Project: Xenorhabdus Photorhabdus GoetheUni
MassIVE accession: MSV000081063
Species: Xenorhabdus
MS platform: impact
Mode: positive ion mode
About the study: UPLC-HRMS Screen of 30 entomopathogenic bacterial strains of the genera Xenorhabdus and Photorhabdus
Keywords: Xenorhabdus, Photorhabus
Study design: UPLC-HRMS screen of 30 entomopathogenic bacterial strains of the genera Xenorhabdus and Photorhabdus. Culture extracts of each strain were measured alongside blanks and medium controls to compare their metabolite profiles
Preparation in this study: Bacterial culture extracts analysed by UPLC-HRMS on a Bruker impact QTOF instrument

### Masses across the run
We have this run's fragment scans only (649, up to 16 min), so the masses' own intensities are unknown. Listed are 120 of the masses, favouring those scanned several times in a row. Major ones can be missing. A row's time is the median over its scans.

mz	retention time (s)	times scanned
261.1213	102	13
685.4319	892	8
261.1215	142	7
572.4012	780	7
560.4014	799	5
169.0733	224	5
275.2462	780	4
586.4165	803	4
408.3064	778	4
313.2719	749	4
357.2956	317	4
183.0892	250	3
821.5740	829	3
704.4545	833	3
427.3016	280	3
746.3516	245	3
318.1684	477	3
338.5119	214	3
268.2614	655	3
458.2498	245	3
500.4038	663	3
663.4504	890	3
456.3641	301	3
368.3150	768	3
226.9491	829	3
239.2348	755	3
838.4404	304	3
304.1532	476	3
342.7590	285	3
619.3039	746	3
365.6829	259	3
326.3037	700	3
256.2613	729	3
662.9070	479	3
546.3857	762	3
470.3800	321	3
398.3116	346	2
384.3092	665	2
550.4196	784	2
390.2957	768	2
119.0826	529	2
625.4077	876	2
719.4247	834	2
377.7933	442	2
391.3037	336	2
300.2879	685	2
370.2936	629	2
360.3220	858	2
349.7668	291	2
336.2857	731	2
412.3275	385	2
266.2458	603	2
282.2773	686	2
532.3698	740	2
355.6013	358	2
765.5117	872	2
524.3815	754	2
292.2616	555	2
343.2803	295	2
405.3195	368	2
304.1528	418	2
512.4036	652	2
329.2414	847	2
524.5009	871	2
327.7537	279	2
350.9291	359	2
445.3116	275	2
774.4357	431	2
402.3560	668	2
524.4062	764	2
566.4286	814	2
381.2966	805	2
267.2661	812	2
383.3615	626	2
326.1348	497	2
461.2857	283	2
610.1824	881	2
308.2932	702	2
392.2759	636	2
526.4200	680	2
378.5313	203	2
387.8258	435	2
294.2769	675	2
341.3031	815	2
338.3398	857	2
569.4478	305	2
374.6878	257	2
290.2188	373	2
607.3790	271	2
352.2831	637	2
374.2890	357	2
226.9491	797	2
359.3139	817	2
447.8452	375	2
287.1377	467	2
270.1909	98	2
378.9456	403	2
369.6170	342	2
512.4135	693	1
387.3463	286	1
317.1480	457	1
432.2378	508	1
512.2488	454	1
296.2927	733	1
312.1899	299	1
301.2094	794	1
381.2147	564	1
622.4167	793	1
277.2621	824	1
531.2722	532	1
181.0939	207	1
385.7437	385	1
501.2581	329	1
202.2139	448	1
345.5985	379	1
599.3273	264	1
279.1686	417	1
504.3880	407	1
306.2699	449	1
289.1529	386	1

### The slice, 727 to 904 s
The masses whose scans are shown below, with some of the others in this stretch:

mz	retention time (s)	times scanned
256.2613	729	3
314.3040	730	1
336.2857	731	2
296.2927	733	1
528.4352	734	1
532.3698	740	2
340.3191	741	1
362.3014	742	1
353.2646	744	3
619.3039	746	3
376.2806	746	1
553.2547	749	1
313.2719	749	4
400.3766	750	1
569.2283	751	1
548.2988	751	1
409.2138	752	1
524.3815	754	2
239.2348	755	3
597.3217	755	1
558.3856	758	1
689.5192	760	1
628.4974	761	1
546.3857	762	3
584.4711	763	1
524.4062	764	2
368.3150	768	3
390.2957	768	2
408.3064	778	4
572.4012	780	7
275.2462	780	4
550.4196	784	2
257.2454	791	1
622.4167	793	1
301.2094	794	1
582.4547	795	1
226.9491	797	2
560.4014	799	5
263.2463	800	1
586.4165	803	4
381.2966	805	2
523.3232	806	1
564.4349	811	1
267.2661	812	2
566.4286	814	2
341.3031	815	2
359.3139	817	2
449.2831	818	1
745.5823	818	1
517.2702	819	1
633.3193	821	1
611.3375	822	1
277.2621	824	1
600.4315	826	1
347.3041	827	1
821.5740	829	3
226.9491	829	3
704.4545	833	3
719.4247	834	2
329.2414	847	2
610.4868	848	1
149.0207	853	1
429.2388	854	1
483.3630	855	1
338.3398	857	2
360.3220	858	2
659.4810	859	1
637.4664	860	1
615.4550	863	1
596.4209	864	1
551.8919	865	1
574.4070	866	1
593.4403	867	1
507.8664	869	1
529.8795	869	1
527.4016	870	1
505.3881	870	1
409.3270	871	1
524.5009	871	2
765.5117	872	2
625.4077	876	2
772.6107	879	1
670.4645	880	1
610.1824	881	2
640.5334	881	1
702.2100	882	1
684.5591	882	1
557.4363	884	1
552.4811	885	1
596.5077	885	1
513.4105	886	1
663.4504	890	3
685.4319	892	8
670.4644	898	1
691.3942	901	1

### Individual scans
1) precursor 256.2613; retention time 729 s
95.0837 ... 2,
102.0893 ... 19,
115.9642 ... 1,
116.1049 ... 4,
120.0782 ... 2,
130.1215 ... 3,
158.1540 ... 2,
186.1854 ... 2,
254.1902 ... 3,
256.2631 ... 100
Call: Ion C16H34NO+, likely [M+H]+ of C16H33NO; structure open. Confidence 0.96. Likely class: Fatty Acyls.
Annotated peaks: 256.2631 = C16H34NO+ (precursor) | 186.1854 = C11H24NO+ (C5H10 lost) | 158.1540 = C9H20NO+ (C7H14 lost) | 130.1215 = C7H16NO+ (C9H18 lost) | 116.1049 = C6H14NO+ (C10H20 lost) | 102.0893 = C5H12NO+ (C11H22 lost) | 95.0837 = C7H11+
Candidates for C16H33NO [M+H]+, with the chance of each: Palmitamide, CCCCCCCCCCCCCCCC(N)=O 10% | N,N-dimethyltetradecanamide, CCCCCCCCCCCCCC(=O)N(C)C 5% | N-methylpentadecanamide, CCCCCCCCCCCCCCC(=O)NC 4% | none of these 81%

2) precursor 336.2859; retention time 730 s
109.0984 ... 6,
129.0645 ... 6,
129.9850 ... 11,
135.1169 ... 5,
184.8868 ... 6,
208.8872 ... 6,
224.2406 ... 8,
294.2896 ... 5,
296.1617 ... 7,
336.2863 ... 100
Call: Composition C19H39NNaO2+; not identified further. This ion alone may not settle the call.

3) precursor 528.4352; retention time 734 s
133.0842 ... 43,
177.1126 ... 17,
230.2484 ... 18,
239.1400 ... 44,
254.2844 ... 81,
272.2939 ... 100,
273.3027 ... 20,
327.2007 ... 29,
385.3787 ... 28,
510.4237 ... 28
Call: Neutral losses: H2O to 510.4237. No formula scored well. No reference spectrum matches.

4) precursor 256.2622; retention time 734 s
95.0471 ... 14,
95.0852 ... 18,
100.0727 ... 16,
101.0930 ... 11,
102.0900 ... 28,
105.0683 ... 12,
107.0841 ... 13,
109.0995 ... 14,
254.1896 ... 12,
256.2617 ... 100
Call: Ion formula probably C16H34NO+.

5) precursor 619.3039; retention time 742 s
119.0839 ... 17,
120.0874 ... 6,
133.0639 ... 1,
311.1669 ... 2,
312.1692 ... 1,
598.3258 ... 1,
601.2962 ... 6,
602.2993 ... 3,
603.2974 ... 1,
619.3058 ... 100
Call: Candidate ion formulas, none certain: C28H47N2O13+, score 0.18. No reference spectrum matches.

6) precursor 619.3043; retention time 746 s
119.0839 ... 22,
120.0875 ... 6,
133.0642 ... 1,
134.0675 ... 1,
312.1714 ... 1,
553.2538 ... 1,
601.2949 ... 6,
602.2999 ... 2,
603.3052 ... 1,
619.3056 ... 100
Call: Neutral losses: H2O to 601.2949. Candidate ion formulas, none certain: C35H41F2N4O4+, score 0.86. Top candidate: [M+H]+ of C35H40F2N4O4. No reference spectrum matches.

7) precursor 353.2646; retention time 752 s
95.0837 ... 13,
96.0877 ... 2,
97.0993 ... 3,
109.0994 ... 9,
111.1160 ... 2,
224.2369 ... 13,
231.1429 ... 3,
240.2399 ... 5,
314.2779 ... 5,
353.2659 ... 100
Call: Ion formula probably C19H38NaO4+. This ion alone may not settle the call. Confidence 0.87.
Annotated peaks: 353.2659 = C19H38NaO4+ (precursor) | 111.1160 = C8H15+ | 97.0993 = C7H13+

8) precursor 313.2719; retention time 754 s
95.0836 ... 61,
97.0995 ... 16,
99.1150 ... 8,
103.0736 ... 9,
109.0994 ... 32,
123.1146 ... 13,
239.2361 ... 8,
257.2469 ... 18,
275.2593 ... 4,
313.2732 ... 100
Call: Probably MG 16:0, C19H38O4, as [M+H-H2O]+. Confidence 0.72.
Annotated peaks: 313.2732 = C19H37O3+ (precursor) | 257.2469 = C16H33O2+ (C3H4O lost) | 239.2361 = C16H31O+ (C3H6O2 lost) | 123.1146 = C9H15+ (C10H22O3 lost) | 109.0994 = C8H13+ | 103.0736 = C5H11O2+ | 99.1150 = C7H15+ | 97.0995 = C7H13+ | 95.0836 = C7H11+

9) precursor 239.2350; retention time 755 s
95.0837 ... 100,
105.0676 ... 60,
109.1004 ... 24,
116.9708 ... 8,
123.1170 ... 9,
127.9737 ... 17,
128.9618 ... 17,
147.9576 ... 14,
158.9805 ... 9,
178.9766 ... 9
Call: Ion formula probably C16H31O+. Confidence 0.86.
Annotated peaks: 123.1170 = C9H15+ (C7H16O lost) | 109.1004 = C8H13+ (C8H18O lost) | 95.0837 = C7H11+ (C9H20O lost)
Candidates for C16H30O [M+H]+, with the chance of each: Muscone, CC1CCCCCCCCCCCCC(=O)C1 47% | 1-nonyl-8-oxabicyclo[3.2.1]octane, CCCCCCCCCC12CCCC(CC1)O2 5% | none of these 48%

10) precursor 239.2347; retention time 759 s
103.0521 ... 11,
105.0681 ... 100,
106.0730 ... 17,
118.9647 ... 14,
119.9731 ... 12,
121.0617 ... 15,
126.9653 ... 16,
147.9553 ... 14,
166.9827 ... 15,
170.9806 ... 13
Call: Ion formula probably C16H31O+. A better scan would help confirm this. Much of the strong signal is not assigned to this ion.

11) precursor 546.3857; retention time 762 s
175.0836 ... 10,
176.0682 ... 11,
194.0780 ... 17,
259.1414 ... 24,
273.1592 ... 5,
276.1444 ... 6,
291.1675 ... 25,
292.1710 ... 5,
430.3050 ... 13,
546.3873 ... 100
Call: Candidate ion formulas, none certain: C27H58NNaO6P+, score 0.27. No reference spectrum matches.

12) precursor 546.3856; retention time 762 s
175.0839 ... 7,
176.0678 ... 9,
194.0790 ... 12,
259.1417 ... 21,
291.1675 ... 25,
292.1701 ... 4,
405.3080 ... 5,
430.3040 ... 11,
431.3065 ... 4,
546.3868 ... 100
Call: Candidate ion formulas, none certain: C29H57NO6P+, score 0.14. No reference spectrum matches.

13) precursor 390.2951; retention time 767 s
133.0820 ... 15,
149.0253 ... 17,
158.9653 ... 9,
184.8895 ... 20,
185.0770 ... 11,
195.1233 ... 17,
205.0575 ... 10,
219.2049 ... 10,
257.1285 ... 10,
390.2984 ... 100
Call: Composition C22H41NNaO3+; not identified further. This ion alone may not settle the call.

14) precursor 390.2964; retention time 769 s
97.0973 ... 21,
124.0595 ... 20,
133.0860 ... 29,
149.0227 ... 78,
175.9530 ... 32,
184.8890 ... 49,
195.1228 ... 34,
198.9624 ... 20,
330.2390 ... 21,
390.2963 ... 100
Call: Composition C22H41NNaO3+; not identified further. This ion alone may not settle the call. Much of the strong signal is not assigned to this ion.

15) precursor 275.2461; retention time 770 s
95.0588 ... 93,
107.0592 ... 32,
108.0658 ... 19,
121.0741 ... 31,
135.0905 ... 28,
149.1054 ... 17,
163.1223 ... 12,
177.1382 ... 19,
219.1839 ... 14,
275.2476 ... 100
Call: Ion formula probably C18H31N2+. A better scan would help confirm this. Confidence 0.78.
Annotated peaks: 275.2476 = C18H31N2+ (precursor) | 219.1839 = C14H23N2+ (C4H8 lost) | 177.1382 = C11H17N2+ (C7H14 lost) | 163.1223 = C10H15N2+ (C8H16 lost) | 149.1054 = C9H13N2+ (C9H18 lost) | 135.0905 = C8H11N2+ (C10H20 lost) | 121.0741 = C7H9N2+ (C11H22 lost) | 107.0592 = C6H7N2+ (C12H24 lost) | 95.0588 = C5H7N2+ (C13H24 lost)

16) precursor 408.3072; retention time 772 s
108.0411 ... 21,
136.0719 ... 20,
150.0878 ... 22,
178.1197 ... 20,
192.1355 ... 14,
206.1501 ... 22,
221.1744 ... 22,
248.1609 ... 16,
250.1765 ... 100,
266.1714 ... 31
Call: Candidate ion formulas, none certain: C24H42NO4+, score 0.59. Under C24H42NO4+: fragment formulas: 266.1714 C15H24NO3+, 250.1765 C15H24NO2+, 248.1609 C15H22NO2+, 221.1744 C11H25O4+, 206.1501 C13H20NO+, 192.1355 C12H18NO+, 178.1197 C11H16NO+. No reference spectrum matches.

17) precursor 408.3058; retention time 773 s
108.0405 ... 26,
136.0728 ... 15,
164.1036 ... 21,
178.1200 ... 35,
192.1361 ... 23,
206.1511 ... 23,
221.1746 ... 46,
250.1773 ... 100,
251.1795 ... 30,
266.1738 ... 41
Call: Candidate ion formulas, none certain: C24H42NO4+, score 0.38. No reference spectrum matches.

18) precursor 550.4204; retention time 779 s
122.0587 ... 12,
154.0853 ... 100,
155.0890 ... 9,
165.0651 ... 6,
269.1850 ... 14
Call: Candidate ion formulas, none certain: C31H56N3O5+, score 0.14. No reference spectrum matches.

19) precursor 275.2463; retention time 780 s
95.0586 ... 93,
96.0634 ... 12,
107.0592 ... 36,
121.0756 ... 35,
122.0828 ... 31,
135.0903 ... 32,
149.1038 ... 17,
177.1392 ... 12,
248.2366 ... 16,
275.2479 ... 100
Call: Ion formula probably C18H31N2+. Confidence 0.82.
Annotated peaks: 275.2479 = C18H31N2+ (precursor) | 248.2366 = C17H30N+ (HCN lost) | 135.0903 = C8H11N2+ (C10H20 lost) | 121.0756 = C7H9N2+ (C11H22 lost) | 107.0592 = C6H7N2+ (C12H24 lost) | 95.0586 = C5H7N2+ (C13H24 lost)

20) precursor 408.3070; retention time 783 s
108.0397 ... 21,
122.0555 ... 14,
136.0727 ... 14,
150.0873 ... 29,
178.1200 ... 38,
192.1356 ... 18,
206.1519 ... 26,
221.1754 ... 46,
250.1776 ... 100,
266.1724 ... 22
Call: Candidate ion formulas, none certain: C24H42NO4+, score 0.86. Top candidate: [M+H]+ of C24H41NO4. Under C24H42NO4+: assigned product ions: 266.1724 C15H24NO3+, 250.1776 C15H24NO2+, 206.1519 C13H20NO+, 192.1356 C12H18NO+, 178.1200 C11H16NO+, 136.0727 C8H10NO+. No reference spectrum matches.

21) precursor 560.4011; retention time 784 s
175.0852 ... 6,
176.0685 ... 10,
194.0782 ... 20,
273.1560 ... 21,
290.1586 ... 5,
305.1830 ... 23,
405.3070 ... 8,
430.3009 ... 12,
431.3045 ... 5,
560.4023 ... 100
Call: Candidate ion formulas, none certain: C30H59NO6P+, score 0.16. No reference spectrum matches.

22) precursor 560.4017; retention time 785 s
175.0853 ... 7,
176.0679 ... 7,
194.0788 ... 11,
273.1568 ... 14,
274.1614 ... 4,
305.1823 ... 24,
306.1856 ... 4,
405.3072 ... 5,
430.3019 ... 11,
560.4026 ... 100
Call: Candidate ion formulas, none certain: C30H59NO6P+, score 0.25. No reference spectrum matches.

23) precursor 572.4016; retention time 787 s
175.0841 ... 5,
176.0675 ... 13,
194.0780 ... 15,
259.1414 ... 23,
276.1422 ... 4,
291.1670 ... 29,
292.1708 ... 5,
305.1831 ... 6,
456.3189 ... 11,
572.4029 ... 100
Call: Candidate ion formulas, none certain: C31H59NO6P+, score 0.18. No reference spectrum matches.

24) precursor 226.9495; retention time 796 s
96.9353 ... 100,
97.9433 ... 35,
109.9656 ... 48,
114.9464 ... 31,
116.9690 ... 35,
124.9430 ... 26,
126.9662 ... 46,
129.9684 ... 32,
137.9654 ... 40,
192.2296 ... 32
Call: Ion formula probably C5H7O4S3+. Much of the strong signal is not assigned to this ion.

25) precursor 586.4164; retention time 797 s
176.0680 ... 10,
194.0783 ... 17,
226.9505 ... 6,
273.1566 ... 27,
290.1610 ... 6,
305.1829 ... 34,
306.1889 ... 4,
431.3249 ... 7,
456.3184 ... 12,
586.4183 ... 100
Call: Candidate ion formulas, none certain: C34H56N3O5+, score 0.11. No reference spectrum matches.

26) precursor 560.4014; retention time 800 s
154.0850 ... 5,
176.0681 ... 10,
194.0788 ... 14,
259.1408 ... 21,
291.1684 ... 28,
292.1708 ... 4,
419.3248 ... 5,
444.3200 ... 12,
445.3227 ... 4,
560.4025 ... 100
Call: Candidate ion formulas, none certain: C30H59NO6P+, score 0.28; C32H54N3O5+, score 0.17. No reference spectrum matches.

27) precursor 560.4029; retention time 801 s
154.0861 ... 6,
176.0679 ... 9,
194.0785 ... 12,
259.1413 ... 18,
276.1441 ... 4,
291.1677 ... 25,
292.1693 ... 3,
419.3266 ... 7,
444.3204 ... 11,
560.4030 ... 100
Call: Candidate ion formulas, none certain: C30H59NO6P+, score 0.48; C32H54N3O5+, score 0.08. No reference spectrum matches.

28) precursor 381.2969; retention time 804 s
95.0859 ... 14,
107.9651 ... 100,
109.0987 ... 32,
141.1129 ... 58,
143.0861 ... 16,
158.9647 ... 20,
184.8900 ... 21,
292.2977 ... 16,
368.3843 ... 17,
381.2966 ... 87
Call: Ion formula probably C21H42NaO4+. This ion alone may not settle the call. Much of the strong signal is not assigned to this ion.

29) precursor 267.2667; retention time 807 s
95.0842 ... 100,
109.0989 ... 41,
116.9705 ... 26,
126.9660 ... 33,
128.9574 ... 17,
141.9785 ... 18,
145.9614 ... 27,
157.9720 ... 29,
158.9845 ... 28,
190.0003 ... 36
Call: Ion formula probably C18H35O+. A better scan would help confirm this. Much of the strong signal is not assigned to this ion.

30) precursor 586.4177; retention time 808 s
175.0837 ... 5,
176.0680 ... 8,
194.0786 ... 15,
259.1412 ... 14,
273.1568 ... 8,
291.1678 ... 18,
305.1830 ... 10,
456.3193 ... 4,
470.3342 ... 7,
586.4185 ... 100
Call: Candidate ion formulas, none certain: C32H61NO6P+, score 0.18. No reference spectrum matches.

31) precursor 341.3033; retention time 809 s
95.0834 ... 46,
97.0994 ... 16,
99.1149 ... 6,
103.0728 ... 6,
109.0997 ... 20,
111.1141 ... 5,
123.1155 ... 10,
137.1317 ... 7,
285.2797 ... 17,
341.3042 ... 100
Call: Ion formula probably C21H41O3+. Confidence 0.80.
Annotated peaks: 341.3042 = C21H41O3+ (precursor) | 137.1317 = C10H17+ | 123.1155 = C9H15+ | 111.1141 = C8H15+ | 109.0997 = C8H13+ | 103.0728 = C5H11O2+ | 99.1149 = C7H15+ | 97.0994 = C7H13+ | 95.0834 = C7H11+

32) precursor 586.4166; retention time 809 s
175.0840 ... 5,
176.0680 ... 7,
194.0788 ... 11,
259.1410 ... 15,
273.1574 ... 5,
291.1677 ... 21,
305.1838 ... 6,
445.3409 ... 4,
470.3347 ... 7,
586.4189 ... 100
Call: Candidate ion formulas, none certain: C32H61NO6P+, score 0.17. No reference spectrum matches.

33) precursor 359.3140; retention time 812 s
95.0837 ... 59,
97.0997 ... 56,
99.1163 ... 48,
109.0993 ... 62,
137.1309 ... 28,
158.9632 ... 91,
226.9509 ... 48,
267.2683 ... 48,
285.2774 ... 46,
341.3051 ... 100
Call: Ion C21H43O4+, likely [M+H]+ of C21H42O4; structure open. Confidence 0.75.
Annotated peaks: 341.3051 = C21H41O3+ (H2O lost) | 285.2774 = C18H37O2+ (C3H6O2 lost) | 267.2683 = C18H35O+ (C3H8O3 lost) | 137.1309 = C10H17+ | 109.0993 = C8H13+ | 99.1163 = C7H15+ | 97.0997 = C7H13+ | 95.0837 = C7H11+

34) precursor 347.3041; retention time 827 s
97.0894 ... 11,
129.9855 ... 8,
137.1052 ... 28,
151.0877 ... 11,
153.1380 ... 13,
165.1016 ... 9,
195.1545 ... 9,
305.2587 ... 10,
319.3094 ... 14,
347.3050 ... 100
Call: Neutral losses: CO to 319.3094. By mass alone: 153.1380 C9H17N2+. Candidate ion formulas, none certain: C22H39N2O+, score 0.37. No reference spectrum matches.

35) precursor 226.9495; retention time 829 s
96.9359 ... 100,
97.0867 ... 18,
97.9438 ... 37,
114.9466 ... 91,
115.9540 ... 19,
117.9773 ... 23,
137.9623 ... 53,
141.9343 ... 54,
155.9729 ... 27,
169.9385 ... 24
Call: No formula scored well. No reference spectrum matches.

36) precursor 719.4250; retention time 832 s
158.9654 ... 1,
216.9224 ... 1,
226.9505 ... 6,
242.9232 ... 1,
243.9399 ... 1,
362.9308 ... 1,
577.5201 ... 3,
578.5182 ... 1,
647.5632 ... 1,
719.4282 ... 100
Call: Ion formula probably C42H64KO7+. This ion alone may not settle the call.

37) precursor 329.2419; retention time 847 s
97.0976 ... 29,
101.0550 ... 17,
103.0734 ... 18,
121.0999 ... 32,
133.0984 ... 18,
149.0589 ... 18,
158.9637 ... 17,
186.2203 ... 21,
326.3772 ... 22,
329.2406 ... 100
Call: No formula scored well. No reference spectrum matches.

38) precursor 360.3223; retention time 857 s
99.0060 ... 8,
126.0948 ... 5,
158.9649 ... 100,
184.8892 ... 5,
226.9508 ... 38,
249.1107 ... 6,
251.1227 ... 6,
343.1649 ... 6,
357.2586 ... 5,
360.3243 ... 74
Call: Ion formula probably C22H43NNaO+. This ion alone may not settle the call. Much of the strong signal is not assigned to this ion.

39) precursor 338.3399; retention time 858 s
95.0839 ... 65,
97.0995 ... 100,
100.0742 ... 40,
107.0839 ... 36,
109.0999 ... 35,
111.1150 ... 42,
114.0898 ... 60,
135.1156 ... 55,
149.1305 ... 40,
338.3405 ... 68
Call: Level 3: C22H43NO | [M+H]+ | FA 22:1 amide or isomer. Double-bond position and branching are not determined. Belongs to fatty acid amide.
Annotated peaks: 338.3405 = C22H44NO+ (precursor) | 149.1305 = C11H17+ | 135.1156 = C10H15+ | 114.0898 = C6H12NO+ | 111.1150 = C8H15+ | 109.0999 = C8H13+ | 107.0839 = C8H11+ | 100.0742 = C5H10NO+ | 97.0995 = C7H13+ | 95.0839 = C7H11+

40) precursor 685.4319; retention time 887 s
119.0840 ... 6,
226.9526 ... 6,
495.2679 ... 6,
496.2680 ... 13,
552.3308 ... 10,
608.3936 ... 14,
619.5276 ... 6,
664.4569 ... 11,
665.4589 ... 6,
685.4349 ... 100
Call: Ion C42H63NaO4P+, likely [M+Na]+ of C42H63O4P; structure open.

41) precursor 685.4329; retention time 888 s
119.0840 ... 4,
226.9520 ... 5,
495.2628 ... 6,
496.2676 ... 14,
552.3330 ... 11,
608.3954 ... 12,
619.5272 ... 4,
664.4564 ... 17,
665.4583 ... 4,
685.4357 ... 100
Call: Ion C42H63NaO4P+, likely [M+Na]+ of C42H63O4P; structure open. Confidence 0.75.
Annotated peaks: 685.4357 = C42H63NaO4P+ (precursor) | 119.0840 = C9H11+

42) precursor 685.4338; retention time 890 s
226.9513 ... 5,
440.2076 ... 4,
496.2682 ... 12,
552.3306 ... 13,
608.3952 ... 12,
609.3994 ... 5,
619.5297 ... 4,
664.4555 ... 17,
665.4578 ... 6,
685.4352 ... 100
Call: Ion C42H63NaO4P+, likely [M+Na]+ of C42H63O4P; structure open.

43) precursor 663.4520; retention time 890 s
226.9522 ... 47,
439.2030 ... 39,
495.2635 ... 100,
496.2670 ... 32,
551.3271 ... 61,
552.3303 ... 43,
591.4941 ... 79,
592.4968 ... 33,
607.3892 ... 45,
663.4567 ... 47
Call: Comes out with scan 40, and together they fit one molecule, C42H63O4P, as [M+Na]+ there and [M+H]+ here. Tentatively Tris(2,4-di-tert-butylphenyl)phosphate, CC(C)(C)c1ccc(OP(=O)(Oc2ccc(C(C)(C)C)cc2C(C)(C)C)Oc2ccc(C(C)(C)C)cc2C(C)(C)C)c(C(C)(C)C)c1 (C42H63O4P, [M+H]+). Confidence 0.52. Likely class: Organic phosphoric acids and derivatives.
Annotated peaks: 607.3892 = C38H56O4P+ (C4H8 lost) | 551.3271 = C34H48O4P+ (C8H16 lost) | 495.2635 = C30H40O4P+ (C12H24 lost) | 439.2030 = C26H32O4P+
Candidates for C42H63O4P [M+H]+, with the chance of each: Tris(2,4-di-tert-butylphenyl)phosphate, CC(C)(C)c1ccc(OP(=O)(Oc2ccc(C(C)(C)C)cc2C(C)(C)C)Oc2ccc(C(C)(C)C)cc2C(C)(C)C)c(C(C)(C)C)c1 52% | tris(2,6-ditert-butylphenyl) phosphate, CC(C)(C)c1cccc(C(C)(C)C)c1OP(=O)(Oc1c(C(C)(C)C)cccc1C(C)(C)C)Oc1c(C(C)(C)C)cccc1C(C)(C)C 6% | tris(2,5-ditert-butylphenyl) phosphate, CC(C)(C)c1ccc(C(C)(C)C)c(OP(=O)(Oc2cc(C(C)(C)C)ccc2C(C)(C)C)Oc2cc(C(C)(C)C)ccc2C(C)(C)C)c1 3% | none of these 39%

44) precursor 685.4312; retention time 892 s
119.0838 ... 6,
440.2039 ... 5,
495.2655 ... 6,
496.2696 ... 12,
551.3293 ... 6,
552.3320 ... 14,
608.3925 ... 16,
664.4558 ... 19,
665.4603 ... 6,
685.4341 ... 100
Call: Comes out with scan 43, and together they fit one molecule, C42H63O4P, as [M+H]+ there and [M+Na]+ here. The ion is then C42H63NaO4P+.
Annotated peaks: 685.4341 = C42H63NaO4P+ (precursor) | 551.3293 = C34H48O4P+ (C8H15Na lost) | 495.2655 = C30H40O4P+ (C12H23Na lost)

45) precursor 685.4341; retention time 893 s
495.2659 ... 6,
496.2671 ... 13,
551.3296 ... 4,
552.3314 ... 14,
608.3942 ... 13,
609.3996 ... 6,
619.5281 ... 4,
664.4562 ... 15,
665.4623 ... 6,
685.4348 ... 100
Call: Comes out with scan 43, and together they fit one molecule, C42H63O4P, as [M+H]+ there and [M+Na]+ here. That would make the ion C42H63NaO4P+.
Annotated peaks: 685.4348 = C42H63NaO4P+ (precursor) | 551.3296 = C34H48O4P+ (C8H15Na lost) | 495.2659 = C30H40O4P+ (C12H23Na lost)

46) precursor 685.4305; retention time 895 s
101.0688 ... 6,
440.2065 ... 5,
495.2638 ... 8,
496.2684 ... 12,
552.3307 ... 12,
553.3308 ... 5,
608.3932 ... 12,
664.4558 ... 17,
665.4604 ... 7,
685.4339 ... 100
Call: Comes out with scan 43, and the two masses fit one molecule, C42H63O4P, as [M+H]+ there and [M+Na]+ here. So this ion is probably C42H63NaO4P+.
Annotated peaks: 685.4339 = C42H63NaO4P+ (precursor) | 553.3308 = C32H51NaO4P+ (C10H12 lost)

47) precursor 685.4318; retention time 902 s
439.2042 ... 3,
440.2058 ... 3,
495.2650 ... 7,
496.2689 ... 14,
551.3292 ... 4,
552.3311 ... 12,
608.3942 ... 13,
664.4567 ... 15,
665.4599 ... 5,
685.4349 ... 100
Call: Elutes with scan 43, and together they fit one molecule, C42H63O4P, as [M+H]+ there and [M+Na]+ here. The ion is then C42H63NaO4P+.
Annotated peaks: 685.4349 = C42H63NaO4P+ (precursor) | 551.3292 = C34H48O4P+ (C8H15Na lost) | 495.2650 = C30H40O4P+ (C12H23Na lost)

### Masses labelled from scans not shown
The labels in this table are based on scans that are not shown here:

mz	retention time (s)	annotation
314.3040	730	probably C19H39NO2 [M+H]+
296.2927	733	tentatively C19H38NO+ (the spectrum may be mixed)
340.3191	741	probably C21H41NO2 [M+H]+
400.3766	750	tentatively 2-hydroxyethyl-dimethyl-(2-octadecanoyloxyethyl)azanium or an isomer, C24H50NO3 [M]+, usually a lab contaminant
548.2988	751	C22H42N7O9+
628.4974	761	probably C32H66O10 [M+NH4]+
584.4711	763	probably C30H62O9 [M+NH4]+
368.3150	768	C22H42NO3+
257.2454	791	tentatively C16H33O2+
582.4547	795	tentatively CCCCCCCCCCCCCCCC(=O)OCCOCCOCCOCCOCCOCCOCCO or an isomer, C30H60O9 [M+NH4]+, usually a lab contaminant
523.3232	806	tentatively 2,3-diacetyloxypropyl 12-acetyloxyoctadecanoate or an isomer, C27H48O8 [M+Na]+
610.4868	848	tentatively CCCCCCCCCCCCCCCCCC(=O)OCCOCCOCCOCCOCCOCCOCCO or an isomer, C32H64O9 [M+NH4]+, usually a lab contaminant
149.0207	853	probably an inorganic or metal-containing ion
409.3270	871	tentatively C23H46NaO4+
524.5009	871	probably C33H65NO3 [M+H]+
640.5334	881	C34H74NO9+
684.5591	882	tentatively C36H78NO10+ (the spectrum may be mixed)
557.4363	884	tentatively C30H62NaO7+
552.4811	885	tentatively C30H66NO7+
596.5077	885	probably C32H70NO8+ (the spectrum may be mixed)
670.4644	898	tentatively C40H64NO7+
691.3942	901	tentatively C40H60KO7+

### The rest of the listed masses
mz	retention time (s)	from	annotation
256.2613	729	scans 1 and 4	probably C16H33NO [M+H]+
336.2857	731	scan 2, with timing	probably [M+Na]+ of the molecule that gives 314.3040 (C19H39NO2)
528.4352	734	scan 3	unlabelled
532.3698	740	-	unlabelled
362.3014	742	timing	probably [M+Na]+ of the molecule that gives 340.3191 (C21H41NO2)
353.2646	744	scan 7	tentatively C19H38NaO4+
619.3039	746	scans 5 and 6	unlabelled
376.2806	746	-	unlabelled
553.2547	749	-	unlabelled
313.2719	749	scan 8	likely MG 16:0, C19H38O4 [M+H-H2O]+
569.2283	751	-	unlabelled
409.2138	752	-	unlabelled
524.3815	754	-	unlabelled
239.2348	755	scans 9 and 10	tentatively C16H31O+
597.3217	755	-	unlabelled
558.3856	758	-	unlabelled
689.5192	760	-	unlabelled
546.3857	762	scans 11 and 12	unlabelled
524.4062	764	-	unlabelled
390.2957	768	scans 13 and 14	probably C22H41NNaO3+
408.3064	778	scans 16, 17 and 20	unlabelled
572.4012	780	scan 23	unlabelled
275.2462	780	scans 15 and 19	tentatively C18H31N2+
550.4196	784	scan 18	unlabelled
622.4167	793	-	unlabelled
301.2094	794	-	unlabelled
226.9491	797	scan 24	tentatively C5H7O4S3+ (the spectrum may be mixed)
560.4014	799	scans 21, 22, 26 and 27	unlabelled
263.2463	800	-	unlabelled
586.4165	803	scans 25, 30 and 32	unlabelled
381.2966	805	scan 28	tentatively C21H42NaO4+ (the spectrum may be mixed)
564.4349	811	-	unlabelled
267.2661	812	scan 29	tentatively C18H35O+ (the spectrum may be mixed)
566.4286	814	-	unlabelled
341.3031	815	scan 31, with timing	probably [M+H-H2O]+ of the molecule that gives 359.3139 (C21H42O4)
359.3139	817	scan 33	probably C21H42O4 [M+H]+
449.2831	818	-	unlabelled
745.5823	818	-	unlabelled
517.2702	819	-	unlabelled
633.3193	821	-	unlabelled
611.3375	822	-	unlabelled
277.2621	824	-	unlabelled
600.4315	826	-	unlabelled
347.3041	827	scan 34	unlabelled
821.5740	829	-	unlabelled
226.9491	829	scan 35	unlabelled
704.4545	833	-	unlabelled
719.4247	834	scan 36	tentatively C42H64KO7+
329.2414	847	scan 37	unlabelled
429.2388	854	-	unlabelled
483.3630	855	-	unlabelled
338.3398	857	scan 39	tentatively FA 22:1 amide or an isomer, C22H43NO [M+H]+, usually a lab contaminant
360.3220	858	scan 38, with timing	probably [M+Na]+ of the molecule that gives 338.3398 (tentatively FA 22:1 amide or an isomer), usually a lab contaminant
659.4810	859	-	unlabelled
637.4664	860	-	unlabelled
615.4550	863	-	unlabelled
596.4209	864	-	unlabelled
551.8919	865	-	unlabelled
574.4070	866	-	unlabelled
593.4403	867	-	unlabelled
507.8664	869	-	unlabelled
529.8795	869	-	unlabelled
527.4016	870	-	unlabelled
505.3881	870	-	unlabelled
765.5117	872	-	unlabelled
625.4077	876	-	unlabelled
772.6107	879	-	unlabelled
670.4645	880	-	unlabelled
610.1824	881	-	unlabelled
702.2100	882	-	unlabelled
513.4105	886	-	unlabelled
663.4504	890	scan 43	tentatively Tris(2,4-di-tert-butylphenyl)phosphate, C42H63O4P [M+H]+, usually a lab contaminant
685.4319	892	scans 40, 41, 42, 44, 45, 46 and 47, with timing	probably [M+Na]+ of the molecule that gives 663.4504 (tentatively Tris(2,4-di-tert-butylphenyl)phosphate), usually a lab contaminant

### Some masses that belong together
- At 730 s, 2 masses probably come from one molecule, C19H39NO2: 314.3040 [M+H]+ and 336.2857 [M+Na]+.
- At 741 s, 2 masses probably come from one molecule, C21H41NO2: 340.3191 [M+H]+ and 362.3014 [M+Na]+.
- At 817 s, 2 masses probably come from one molecule, C21H42O4: 359.3139 [M+H]+ and 341.3031 [M+H-H2O]+.
- At 857 s, 2 masses probably come from one molecule, tentatively FA 22:1 amide or an isomer (C22H43NO), usually a lab contaminant: 338.3398 [M+H]+ and 360.3220 [M+Na]+.
- At 890 s, 2 masses probably come from one molecule, tentatively Tris(2,4-di-tert-butylphenyl)phosphate (C42H63O4P), usually a lab contaminant: 663.4504 [M+H]+ and 685.4319 [M+Na]+.